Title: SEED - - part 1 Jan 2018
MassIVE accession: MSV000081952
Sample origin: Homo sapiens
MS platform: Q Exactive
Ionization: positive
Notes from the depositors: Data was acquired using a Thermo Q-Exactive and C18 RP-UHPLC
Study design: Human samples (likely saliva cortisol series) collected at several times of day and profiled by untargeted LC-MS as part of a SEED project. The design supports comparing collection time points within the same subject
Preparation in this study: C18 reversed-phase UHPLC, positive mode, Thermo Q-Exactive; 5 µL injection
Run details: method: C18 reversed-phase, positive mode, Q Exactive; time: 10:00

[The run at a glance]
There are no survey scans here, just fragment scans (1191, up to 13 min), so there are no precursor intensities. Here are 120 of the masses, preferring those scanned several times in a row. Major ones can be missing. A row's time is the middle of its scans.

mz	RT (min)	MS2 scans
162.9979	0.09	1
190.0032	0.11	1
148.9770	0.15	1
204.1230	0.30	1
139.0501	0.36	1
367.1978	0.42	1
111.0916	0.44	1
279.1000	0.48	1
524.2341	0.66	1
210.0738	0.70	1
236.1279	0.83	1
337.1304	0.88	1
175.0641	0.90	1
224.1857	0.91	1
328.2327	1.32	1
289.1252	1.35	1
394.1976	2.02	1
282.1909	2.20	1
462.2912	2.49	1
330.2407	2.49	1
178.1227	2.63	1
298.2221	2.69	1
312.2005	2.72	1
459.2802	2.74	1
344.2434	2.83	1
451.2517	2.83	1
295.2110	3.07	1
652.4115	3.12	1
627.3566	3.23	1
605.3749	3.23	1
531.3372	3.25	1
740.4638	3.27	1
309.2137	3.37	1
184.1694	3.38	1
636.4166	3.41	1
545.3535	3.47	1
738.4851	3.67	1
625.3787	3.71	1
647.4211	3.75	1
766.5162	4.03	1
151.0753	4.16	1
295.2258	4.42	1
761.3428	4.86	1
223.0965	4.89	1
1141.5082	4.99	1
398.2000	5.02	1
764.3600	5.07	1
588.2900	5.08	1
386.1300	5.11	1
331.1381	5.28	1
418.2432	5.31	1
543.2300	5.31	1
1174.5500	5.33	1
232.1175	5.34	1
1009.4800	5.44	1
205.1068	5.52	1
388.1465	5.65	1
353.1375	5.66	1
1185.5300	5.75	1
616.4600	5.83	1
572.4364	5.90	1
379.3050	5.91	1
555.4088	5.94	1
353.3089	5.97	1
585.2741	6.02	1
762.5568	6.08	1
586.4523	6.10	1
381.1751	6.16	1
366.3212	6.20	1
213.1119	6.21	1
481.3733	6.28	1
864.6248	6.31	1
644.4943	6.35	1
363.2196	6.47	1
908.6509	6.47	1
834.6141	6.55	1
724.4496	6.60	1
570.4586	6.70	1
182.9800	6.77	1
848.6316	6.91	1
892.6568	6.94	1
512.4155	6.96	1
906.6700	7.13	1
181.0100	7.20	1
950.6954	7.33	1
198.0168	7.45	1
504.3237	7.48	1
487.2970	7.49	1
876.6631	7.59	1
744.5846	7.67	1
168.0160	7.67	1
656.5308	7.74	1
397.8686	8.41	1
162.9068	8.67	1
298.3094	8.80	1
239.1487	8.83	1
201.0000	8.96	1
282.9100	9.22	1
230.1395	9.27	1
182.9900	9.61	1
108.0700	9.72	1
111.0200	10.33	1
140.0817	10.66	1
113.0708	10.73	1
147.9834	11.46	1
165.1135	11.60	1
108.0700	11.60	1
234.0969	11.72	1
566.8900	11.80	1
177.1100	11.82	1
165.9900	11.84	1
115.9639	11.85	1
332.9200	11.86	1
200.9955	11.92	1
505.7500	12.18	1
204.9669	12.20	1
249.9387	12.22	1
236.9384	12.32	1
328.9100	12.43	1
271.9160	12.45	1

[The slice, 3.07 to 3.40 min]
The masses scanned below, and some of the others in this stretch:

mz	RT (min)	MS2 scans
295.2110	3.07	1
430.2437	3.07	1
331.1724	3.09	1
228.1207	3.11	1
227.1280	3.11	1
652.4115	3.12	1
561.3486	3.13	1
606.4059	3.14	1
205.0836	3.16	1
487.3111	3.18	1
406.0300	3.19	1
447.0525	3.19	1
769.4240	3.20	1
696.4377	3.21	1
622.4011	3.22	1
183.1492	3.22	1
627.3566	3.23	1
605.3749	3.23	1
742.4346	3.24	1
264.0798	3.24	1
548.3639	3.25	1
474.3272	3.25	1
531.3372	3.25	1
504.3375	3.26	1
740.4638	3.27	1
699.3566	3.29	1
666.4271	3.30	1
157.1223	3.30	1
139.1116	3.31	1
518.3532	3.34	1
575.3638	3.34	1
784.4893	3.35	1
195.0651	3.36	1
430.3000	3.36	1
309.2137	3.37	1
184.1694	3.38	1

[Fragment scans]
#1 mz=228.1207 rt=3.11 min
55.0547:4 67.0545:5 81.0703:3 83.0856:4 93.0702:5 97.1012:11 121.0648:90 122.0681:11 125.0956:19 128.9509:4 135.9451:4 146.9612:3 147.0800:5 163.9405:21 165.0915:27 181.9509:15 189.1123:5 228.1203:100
[M+Na]+ of C9H19NO4, probably Dexpanthenol, CC(C)(CO)C(O)C(=O)NCCCO. Estimated probability 0.75. Class: Fatty Acyls. This ion alone may not settle the call.
Peak formulas, by exact mass: 228.1203: precursor; 189.1123: C9H17O4+; 125.0956: C8H13O+; 121.0648: C8H9O+; 97.1012: C7H13+; 93.0702: C7H9+; 83.0856: C6H11+; 67.0545: C5H7+; 55.0547: C4H7+

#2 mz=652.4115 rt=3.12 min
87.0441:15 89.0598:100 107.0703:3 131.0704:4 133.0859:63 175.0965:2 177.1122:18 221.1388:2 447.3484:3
Level 3: C28H58O15 | [M+NH4]+ | HO-PEG14-OH or isomer | OCCOCCOCCOCCOCCOCCOCCOCCOCCOCCOCCOCCOCCOCCO.
Peak formulas, by exact mass: 221.1388: C10H21O5+; 177.1122: C8H17O4+; 175.0965: C8H15O4+; 133.0859: C6H13O3+; 131.0704: C6H11O3+; 89.0598: C4H9O2+; 87.0441: C4H7O2+

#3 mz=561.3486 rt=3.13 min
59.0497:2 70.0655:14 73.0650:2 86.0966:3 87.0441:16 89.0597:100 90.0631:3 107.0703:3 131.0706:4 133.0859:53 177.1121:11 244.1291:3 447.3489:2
Low-mass fragments fit 133.0859 C6H13O3+, 89.0597 C4H9O2+, 87.0441 C4H7O2+, 70.0655 C4H8N+. Possible markers: 133.0859 (polyethylene glycol unit), 89.0597 (polyethylene glycol unit). Candidate ion formulas, none certain: C26H49N4O9+, score 0.31.

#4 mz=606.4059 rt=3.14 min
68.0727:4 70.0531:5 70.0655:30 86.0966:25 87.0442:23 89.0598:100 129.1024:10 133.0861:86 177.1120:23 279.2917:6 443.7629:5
Ion formula probably C27H60NO13+. Estimated probability 0.54.
Peak formulas, by exact mass: 177.1120: C8H17O4+; 133.0861: C6H13O3+; 89.0598: C4H9O2+; 87.0442: C4H7O2+

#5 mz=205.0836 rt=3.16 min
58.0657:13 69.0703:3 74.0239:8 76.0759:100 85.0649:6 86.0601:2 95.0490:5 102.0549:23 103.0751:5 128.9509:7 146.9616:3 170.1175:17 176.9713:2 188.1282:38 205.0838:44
Ion formula probably C10H14NaO3+. This ion alone may not settle the call. Much of the strong signal is not assigned to this ion.

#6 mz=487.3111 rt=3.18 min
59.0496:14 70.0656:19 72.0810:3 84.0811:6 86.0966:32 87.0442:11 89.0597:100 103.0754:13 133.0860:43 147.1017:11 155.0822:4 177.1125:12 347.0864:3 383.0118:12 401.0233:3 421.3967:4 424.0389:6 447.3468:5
Low-mass fragments fit 147.1017 C7H15O3+, 133.0860 C6H13O3+, 103.0754 C5H11O2+, 89.0597 C4H9O2+, 87.0442 C4H7O2+, 86.0966 C5H12N+, 84.0811 C5H10N+, 70.0656 C4H8N+, 59.0496 C3H7O+. Possible markers: 133.0860 (polyethylene glycol unit), 89.0597 (polyethylene glycol unit), 86.0966 (leucine or isoleucine immonium).

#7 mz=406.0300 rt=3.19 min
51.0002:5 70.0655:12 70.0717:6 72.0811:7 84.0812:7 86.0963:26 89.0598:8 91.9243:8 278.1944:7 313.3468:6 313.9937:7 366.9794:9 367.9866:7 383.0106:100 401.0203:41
Low-mass fragments fit 89.0598 C4H9O2+, 86.0963 C5H12N+, 84.0812 C5H10N+, 72.0811 C4H10N+, 70.0655 C4H8N+. Possible markers: 86.0963 (leucine or isoleucine immonium).

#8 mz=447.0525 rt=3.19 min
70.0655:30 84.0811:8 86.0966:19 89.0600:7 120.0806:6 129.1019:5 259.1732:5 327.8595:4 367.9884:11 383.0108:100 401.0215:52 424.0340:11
Low-mass fragments fit 120.0806 C8H10N+, 89.0600 C4H9O2+, 86.0966 C5H12N+, 84.0811 C5H10N+, 70.0655 C4H8N+. Possible markers: 86.0966 (leucine or isoleucine immonium), 70.0655 (proline immonium). Candidate ion formulas, none certain: C15H15N2O14+, score 0.14.

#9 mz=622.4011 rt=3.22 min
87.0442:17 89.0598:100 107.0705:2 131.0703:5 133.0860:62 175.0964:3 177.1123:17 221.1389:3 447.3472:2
Ion C27H60NO14+, likely [M+NH4]+ of C27H56O14; structure open. Estimated probability 0.95.
Peak formulas, by exact mass: 177.1123: C8H17O4+; 133.0860: C6H13O3+; 131.0703: C6H11O3+; 89.0598: C4H9O2+; 87.0442: C4H7O2+

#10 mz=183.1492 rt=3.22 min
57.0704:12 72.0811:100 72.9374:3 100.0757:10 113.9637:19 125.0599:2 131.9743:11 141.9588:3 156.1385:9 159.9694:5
The ion is C10H19N2O+. Estimated probability 1.00.
Peak formulas, by exact mass: 156.1385: C9H18NO+; 100.0757: C5H10NO+; 72.0811: C4H10N+; 57.0704: C4H9+

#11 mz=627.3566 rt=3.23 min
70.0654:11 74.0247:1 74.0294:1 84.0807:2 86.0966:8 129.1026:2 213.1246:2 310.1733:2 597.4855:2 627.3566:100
Comes out with scan 9, and together they fit one molecule, C27H56O14, as [M+NH4]+ there and [M+Na]+ here. From this scan alone: Low-mass fragments fit 129.1026 C6H13N2O+, 86.0966 C5H12N+, 84.0807 C5H10N+, 70.0654 C4H8N+. Possible markers: 86.0966 (leucine or isoleucine immonium), 70.0654 (proline immonium).

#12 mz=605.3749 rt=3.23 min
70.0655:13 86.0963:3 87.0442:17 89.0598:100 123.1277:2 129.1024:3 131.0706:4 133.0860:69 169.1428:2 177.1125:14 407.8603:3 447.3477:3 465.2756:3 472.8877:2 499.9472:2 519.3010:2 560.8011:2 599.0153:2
Elutes with scan 9, and together they fit one molecule, C27H56O14, as [M+NH4]+ there and [M+H]+ here. Without that clue: Low-mass fragments fit 133.0860 C6H13O3+, 89.0598 C4H9O2+, 87.0442 C4H7O2+, 70.0655 C4H8N+. Possible markers: 133.0860 (polyethylene glycol unit), 89.0598 (polyethylene glycol unit).

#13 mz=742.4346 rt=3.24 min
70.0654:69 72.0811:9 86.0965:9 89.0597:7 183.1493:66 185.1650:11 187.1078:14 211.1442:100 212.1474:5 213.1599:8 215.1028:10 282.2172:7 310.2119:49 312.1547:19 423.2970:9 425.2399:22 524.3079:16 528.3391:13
Ion C34H60N7O11+, likely [M+H]+ of C34H59N7O11; structure open. Estimated probability 1.00.
Peak formulas, by exact mass: 312.1547: C14H22N3O5+; 310.2119: C16H28N3O3+; 282.2172: C15H28N3O2+; 215.1028: C9H15N2O4+; 213.1599: C11H21N2O2+; 211.1442: C11H19N2O2+; 187.1078: C8H15N2O3+; 185.1650: C10H21N2O+; 183.1493: C10H19N2O+; 89.0597: C4H9O2+; 86.0965: C5H12N+; 72.0811: C4H10N+; 70.0654: C4H8N+

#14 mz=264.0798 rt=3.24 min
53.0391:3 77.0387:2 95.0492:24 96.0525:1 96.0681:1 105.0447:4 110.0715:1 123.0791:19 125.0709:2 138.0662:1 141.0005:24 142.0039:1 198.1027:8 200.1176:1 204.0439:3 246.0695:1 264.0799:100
[M+H]+ of C12H13N3O2S, probably N-(4,6-dimethylpyrimidin-2-yl)benzenesulfonamide, Cc1cc(C)nc(NS(=O)(=O)c2ccccc2)n1. Estimated probability 0.76.
Structure candidates for C12H13N3O2S [M+H]+, most likely first: N-(4,6-dimethylpyrimidin-2-yl)benzenesulfonamide, Cc1cc(C)nc(NS(=O)(=O)c2ccccc2)n1 (0.76); none of these (0.24)
Peak formulas, by exact mass: 264.0799: precursor; 246.0695: C12H12N3OS+; 198.1027: C12H12N3+; 141.0005: C6H5O2S+ from *S(=O)(=O)c1ccccc1; 125.0709: C6H9N2O+; 123.0791: C6H9N3+•; 105.0447: C6H5N2+; 95.0492: C6H7O+; 77.0387: C6H5+ phenyl; 53.0391: C4H5+

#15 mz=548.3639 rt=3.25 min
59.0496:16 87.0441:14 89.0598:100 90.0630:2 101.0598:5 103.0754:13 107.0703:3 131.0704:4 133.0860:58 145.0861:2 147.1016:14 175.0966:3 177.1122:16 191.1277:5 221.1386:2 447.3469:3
Ion C24H54NO12+, likely [M+NH4]+ of C24H50O12; structure open. Estimated probability 0.91.
Structure candidates for C24H50O12 [M+NH4]+, most likely first: CCOCCOCCOCCOCCOCCOCCOCCOCCOCCOCCOCCO (in silico) (0.13); none of these (0.87)
Peak formulas, by exact mass: 191.1277: C9H19O4+; 177.1122: C8H17O4+; 147.1016: C7H15O3+; 133.0860: C6H13O3+; 131.0704: C6H11O3+; 103.0754: C5H11O2+; 101.0598: C5H9O2+; 89.0598: C4H9O2+; 87.0441: C4H7O2+; 59.0496: C3H7O+

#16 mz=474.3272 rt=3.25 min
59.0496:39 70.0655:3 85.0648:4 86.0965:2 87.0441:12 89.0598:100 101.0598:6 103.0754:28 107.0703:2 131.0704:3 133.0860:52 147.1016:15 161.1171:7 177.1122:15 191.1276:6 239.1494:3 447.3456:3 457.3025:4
Ion C21H48NO10+, likely [M+NH4]+ of C21H44O10; structure open. Estimated probability 0.98.
Structure candidates for C21H44O10 [M+NH4]+, most likely first: CCOCCOCCOCCOCCOCCOCCOCCOCCOCCOC (0.12); none of these (0.88)
Peak formulas, by exact mass: 191.1276: C9H19O4+; 177.1122: C8H17O4+; 161.1171: C8H17O3+; 147.1016: C7H15O3+; 133.0860: C6H13O3+; 103.0754: C5H11O2+; 101.0598: C5H9O2+; 89.0598: C4H9O2+; 87.0441: C4H7O2+; 59.0496: C3H7O+

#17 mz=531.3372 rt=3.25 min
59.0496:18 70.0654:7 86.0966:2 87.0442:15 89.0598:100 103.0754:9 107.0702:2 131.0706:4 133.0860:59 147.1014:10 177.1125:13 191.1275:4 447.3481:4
Comes out with scan 15, and the two masses fit one molecule, C24H50O12, as [M+NH4]+ there and [M+H]+ here. The ion is then C24H51O12+.
Peak formulas, by exact mass: 177.1125: C8H17O4+; 147.1014: C7H15O3+; 133.0860: C6H13O3+; 131.0706: C6H11O3+; 103.0754: C5H11O2+; 89.0598: C4H9O2+; 87.0442: C4H7O2+; 59.0496: C3H7O+

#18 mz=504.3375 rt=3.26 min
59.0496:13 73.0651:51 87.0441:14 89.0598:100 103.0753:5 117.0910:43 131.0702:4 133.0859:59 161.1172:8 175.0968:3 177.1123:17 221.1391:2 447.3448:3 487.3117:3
Tentatively CCOCCOCCOCCOCCOCCOCCOCCOCCOCCOCCO (C22H46O11, [M+NH4]+). Estimated probability 0.61. Class: Organooxygen compounds.
Structure candidates for C22H46O11 [M+NH4]+, most likely first: CCOCCOCCOCCOCCOCCOCCOCCOCCOCCOCCO (0.61); none of these (0.39)
Peak formulas, by exact mass: 177.1123: C8H17O4+; 161.1172: C8H17O3+; 133.0859: C6H13O3+; 131.0702: C6H11O3+; 117.0910: C6H13O2+; 103.0753: C5H11O2+; 89.0598: C4H9O2+; 87.0441: C4H7O2+; 73.0651: C4H9O+; 59.0496: C3H7O+

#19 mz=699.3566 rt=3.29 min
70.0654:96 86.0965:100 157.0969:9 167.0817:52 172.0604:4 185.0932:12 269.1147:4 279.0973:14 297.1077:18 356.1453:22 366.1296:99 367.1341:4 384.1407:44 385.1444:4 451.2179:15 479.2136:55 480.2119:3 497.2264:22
Ion C31H51N6O12+, likely [M+H]+ of C31H50N6O12; structure open. Estimated probability 0.98.
Peak formulas, by exact mass: 384.1407: C16H22N3O8+; 297.1077: C13H17N2O6+; 279.0973: C13H15N2O5+; 167.0817: C8H11N2O2+; 157.0969: C7H13N2O2+; 86.0965: C5H12N+; 70.0654: C4H8N+

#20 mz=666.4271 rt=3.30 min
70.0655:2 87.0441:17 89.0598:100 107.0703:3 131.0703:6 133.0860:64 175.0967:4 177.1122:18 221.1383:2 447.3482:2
Ion C29H64NO15+, likely [M+NH4]+ of C29H60O15; structure open. Estimated probability 0.83.
Structure candidates for C29H60O15 [M+NH4]+, most likely first: COCCOCCOCCOCCOCCOCCOCCOCCOCCOCCOCCOCCOCCOCCO (0.16); OCCOCCOCCOCCOCCOCCOCCCOCCOCCOCCOCCOCCOCCOCCO (in silico) (0.06); none of these (0.78)
Peak formulas, by exact mass: 177.1122: C8H17O4+; 133.0860: C6H13O3+; 131.0703: C6H11O3+; 89.0598: C4H9O2+; 87.0441: C4H7O2+

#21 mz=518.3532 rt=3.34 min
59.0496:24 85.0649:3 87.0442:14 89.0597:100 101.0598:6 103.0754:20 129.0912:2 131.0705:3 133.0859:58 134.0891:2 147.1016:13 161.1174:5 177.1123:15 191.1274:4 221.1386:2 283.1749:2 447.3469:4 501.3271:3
Ion C23H52NO11+, likely [M+NH4]+ of C23H48O11; structure open. Estimated probability 0.96.
Peak formulas, by exact mass: 191.1274: C9H19O4+; 177.1123: C8H17O4+; 161.1174: C8H17O3+; 147.1016: C7H15O3+; 133.0859: C6H13O3+; 103.0754: C5H11O2+; 101.0598: C5H9O2+; 89.0597: C4H9O2+; 87.0442: C4H7O2+; 59.0496: C3H7O+

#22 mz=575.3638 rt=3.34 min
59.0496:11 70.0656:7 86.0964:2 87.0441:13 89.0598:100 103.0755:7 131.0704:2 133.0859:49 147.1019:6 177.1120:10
Tentatively OCCOCCOCCOCCOCCOCCCCOCCOCCOCCOCCOCCOCCO or a related isomer (C26H54O13, [M+H]+). Estimated probability 0.51.
Peak formulas, by exact mass: 177.1120: C8H17O4+; 147.1019: C7H15O3+; 133.0859: C6H13O3+; 103.0755: C5H11O2+; 89.0598: C4H9O2+; 87.0441: C4H7O2+; 59.0496: C3H7O+

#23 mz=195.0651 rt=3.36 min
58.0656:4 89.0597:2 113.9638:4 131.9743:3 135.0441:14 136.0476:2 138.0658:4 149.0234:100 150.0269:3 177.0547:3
Tentatively Monoethyl phthalate, CCOC(=O)c1ccccc1C(=O)O (C10H10O4, [M+H]+). Estimated probability 0.51.
Structure candidates for C10H10O4 [M+H]+, most likely first: Monoethyl phthalate, CCOC(=O)c1ccccc1C(=O)O (0.51); none of these (0.49)
Peak formulas, by exact mass: 149.0234: C8H5O3+; 135.0441: C8H7O2+

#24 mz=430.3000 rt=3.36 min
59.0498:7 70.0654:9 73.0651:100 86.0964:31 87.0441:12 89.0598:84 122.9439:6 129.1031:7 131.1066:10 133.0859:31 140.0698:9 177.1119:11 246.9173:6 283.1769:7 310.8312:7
Ion formula probably C19H44NO9+. A better scan would help confirm this. Estimated probability 0.83.
Peak formulas, by exact mass: 177.1119: C8H17O4+; 133.0859: C6H13O3+; 131.1066: C7H15O2+; 89.0598: C4H9O2+; 87.0441: C4H7O2+; 73.0651: C4H9O+; 59.0498: C3H7O+

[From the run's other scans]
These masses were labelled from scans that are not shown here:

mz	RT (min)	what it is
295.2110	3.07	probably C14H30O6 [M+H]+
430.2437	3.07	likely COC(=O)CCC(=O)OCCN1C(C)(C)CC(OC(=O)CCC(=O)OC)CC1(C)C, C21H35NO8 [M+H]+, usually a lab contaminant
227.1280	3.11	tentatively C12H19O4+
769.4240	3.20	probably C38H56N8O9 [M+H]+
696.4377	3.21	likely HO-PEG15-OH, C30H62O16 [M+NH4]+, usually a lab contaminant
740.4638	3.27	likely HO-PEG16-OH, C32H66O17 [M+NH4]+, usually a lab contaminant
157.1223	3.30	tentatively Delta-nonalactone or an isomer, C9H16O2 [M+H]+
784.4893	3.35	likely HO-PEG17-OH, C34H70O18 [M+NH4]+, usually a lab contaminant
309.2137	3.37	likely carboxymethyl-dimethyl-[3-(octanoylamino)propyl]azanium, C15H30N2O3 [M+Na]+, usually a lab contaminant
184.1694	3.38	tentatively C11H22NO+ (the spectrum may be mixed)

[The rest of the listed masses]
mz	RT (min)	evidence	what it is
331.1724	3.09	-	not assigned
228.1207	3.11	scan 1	likely Dexpanthenol, C9H19NO4 [M+Na]+
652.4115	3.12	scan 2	tentatively HO-PEG14-OH or an isomer, C28H58O15 [M+NH4]+, usually a lab contaminant
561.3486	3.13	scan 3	not assigned
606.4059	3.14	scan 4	tentatively C27H60NO13+, in a PEG-type series, so probably a contaminant
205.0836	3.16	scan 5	tentatively C10H14NaO3+ (the spectrum may be mixed)
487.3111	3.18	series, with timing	probably [M+H]+ of the molecule that gives 504.3375 (tentatively CCOCCOCCOCCOCCOCCOCCOCCOCCOCCOCCO), usually a lab contaminant
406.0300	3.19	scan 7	not assigned
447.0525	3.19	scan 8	not assigned
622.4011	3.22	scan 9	probably C27H56O14 [M+NH4]+
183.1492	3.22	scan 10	C10H19N2O+
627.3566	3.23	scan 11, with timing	probably [M+Na]+ of the molecule that gives 622.4011 (C27H56O14)
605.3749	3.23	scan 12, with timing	probably [M+H]+ of the molecule that gives 622.4011 (C27H56O14)
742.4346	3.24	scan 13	probably C34H59N7O11 [M+H]+
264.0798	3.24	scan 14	likely N-(4,6-dimethylpyrimidin-2-yl)benzenesulfonamide, C12H13N3O2S [M+H]+, often an added standard
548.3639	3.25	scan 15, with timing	probably [M+NH4]+ of the molecule that gives 531.3372 (C24H50O12), in a PEG-type series, so probably a contaminant
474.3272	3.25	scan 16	probably C21H44O10 [M+NH4]+, in a PEG-type series, so probably a contaminant
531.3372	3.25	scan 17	probably C24H50O12 [M+H]+, in a PEG-type series, so probably a contaminant
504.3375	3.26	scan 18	tentatively CCOCCOCCOCCOCCOCCOCCOCCOCCOCCOCCO, C22H46O11 [M+NH4]+, usually a lab contaminant
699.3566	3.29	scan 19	probably C31H50N6O12 [M+H]+
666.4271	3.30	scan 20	probably C29H60O15 [M+NH4]+
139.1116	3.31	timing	probably [M+H-H2O]+ of the molecule that gives 157.1223 (tentatively Delta-nonalactone or an isomer)
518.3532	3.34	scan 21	probably C23H48O11 [M+NH4]+, in a PEG-type series, so probably a contaminant
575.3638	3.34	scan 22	tentatively OCCOCCOCCOCCOCCOCCCCOCCOCCOCCOCCOCCOCCO or an isomer, C26H54O13 [M+H]+, usually a lab contaminant
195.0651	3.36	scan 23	tentatively Monoethyl phthalate, C10H10O4 [M+H]+, usually a lab contaminant
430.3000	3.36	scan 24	tentatively C19H44NO9+, in a PEG-type series, so probably a contaminant

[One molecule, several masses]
- At 3.22 min, 3 masses probably come from one molecule, C27H56O14: 622.4011 [M+NH4]+, 605.3749 [M+H]+ and 627.3566 [M+Na]+.
- At 3.25 min, 2 masses probably come from one molecule, C24H50O12, in a PEG-type series, so probably a contaminant: 531.3372 [M+H]+ and 548.3639 [M+NH4]+.
- At 3.26 min, 2 masses probably come from one molecule, tentatively CCOCCOCCOCCOCCOCCOCCOCCOCCOCCOCCO (C22H46O11), usually a lab contaminant: 504.3375 [M+NH4]+ and 487.3111 [M+H]+.
- At 3.30 min, 2 masses probably come from one molecule, tentatively Delta-nonalactone or an isomer (C9H16O2): 157.1223 [M+H]+ and 139.1116 [M+H-H2O]+.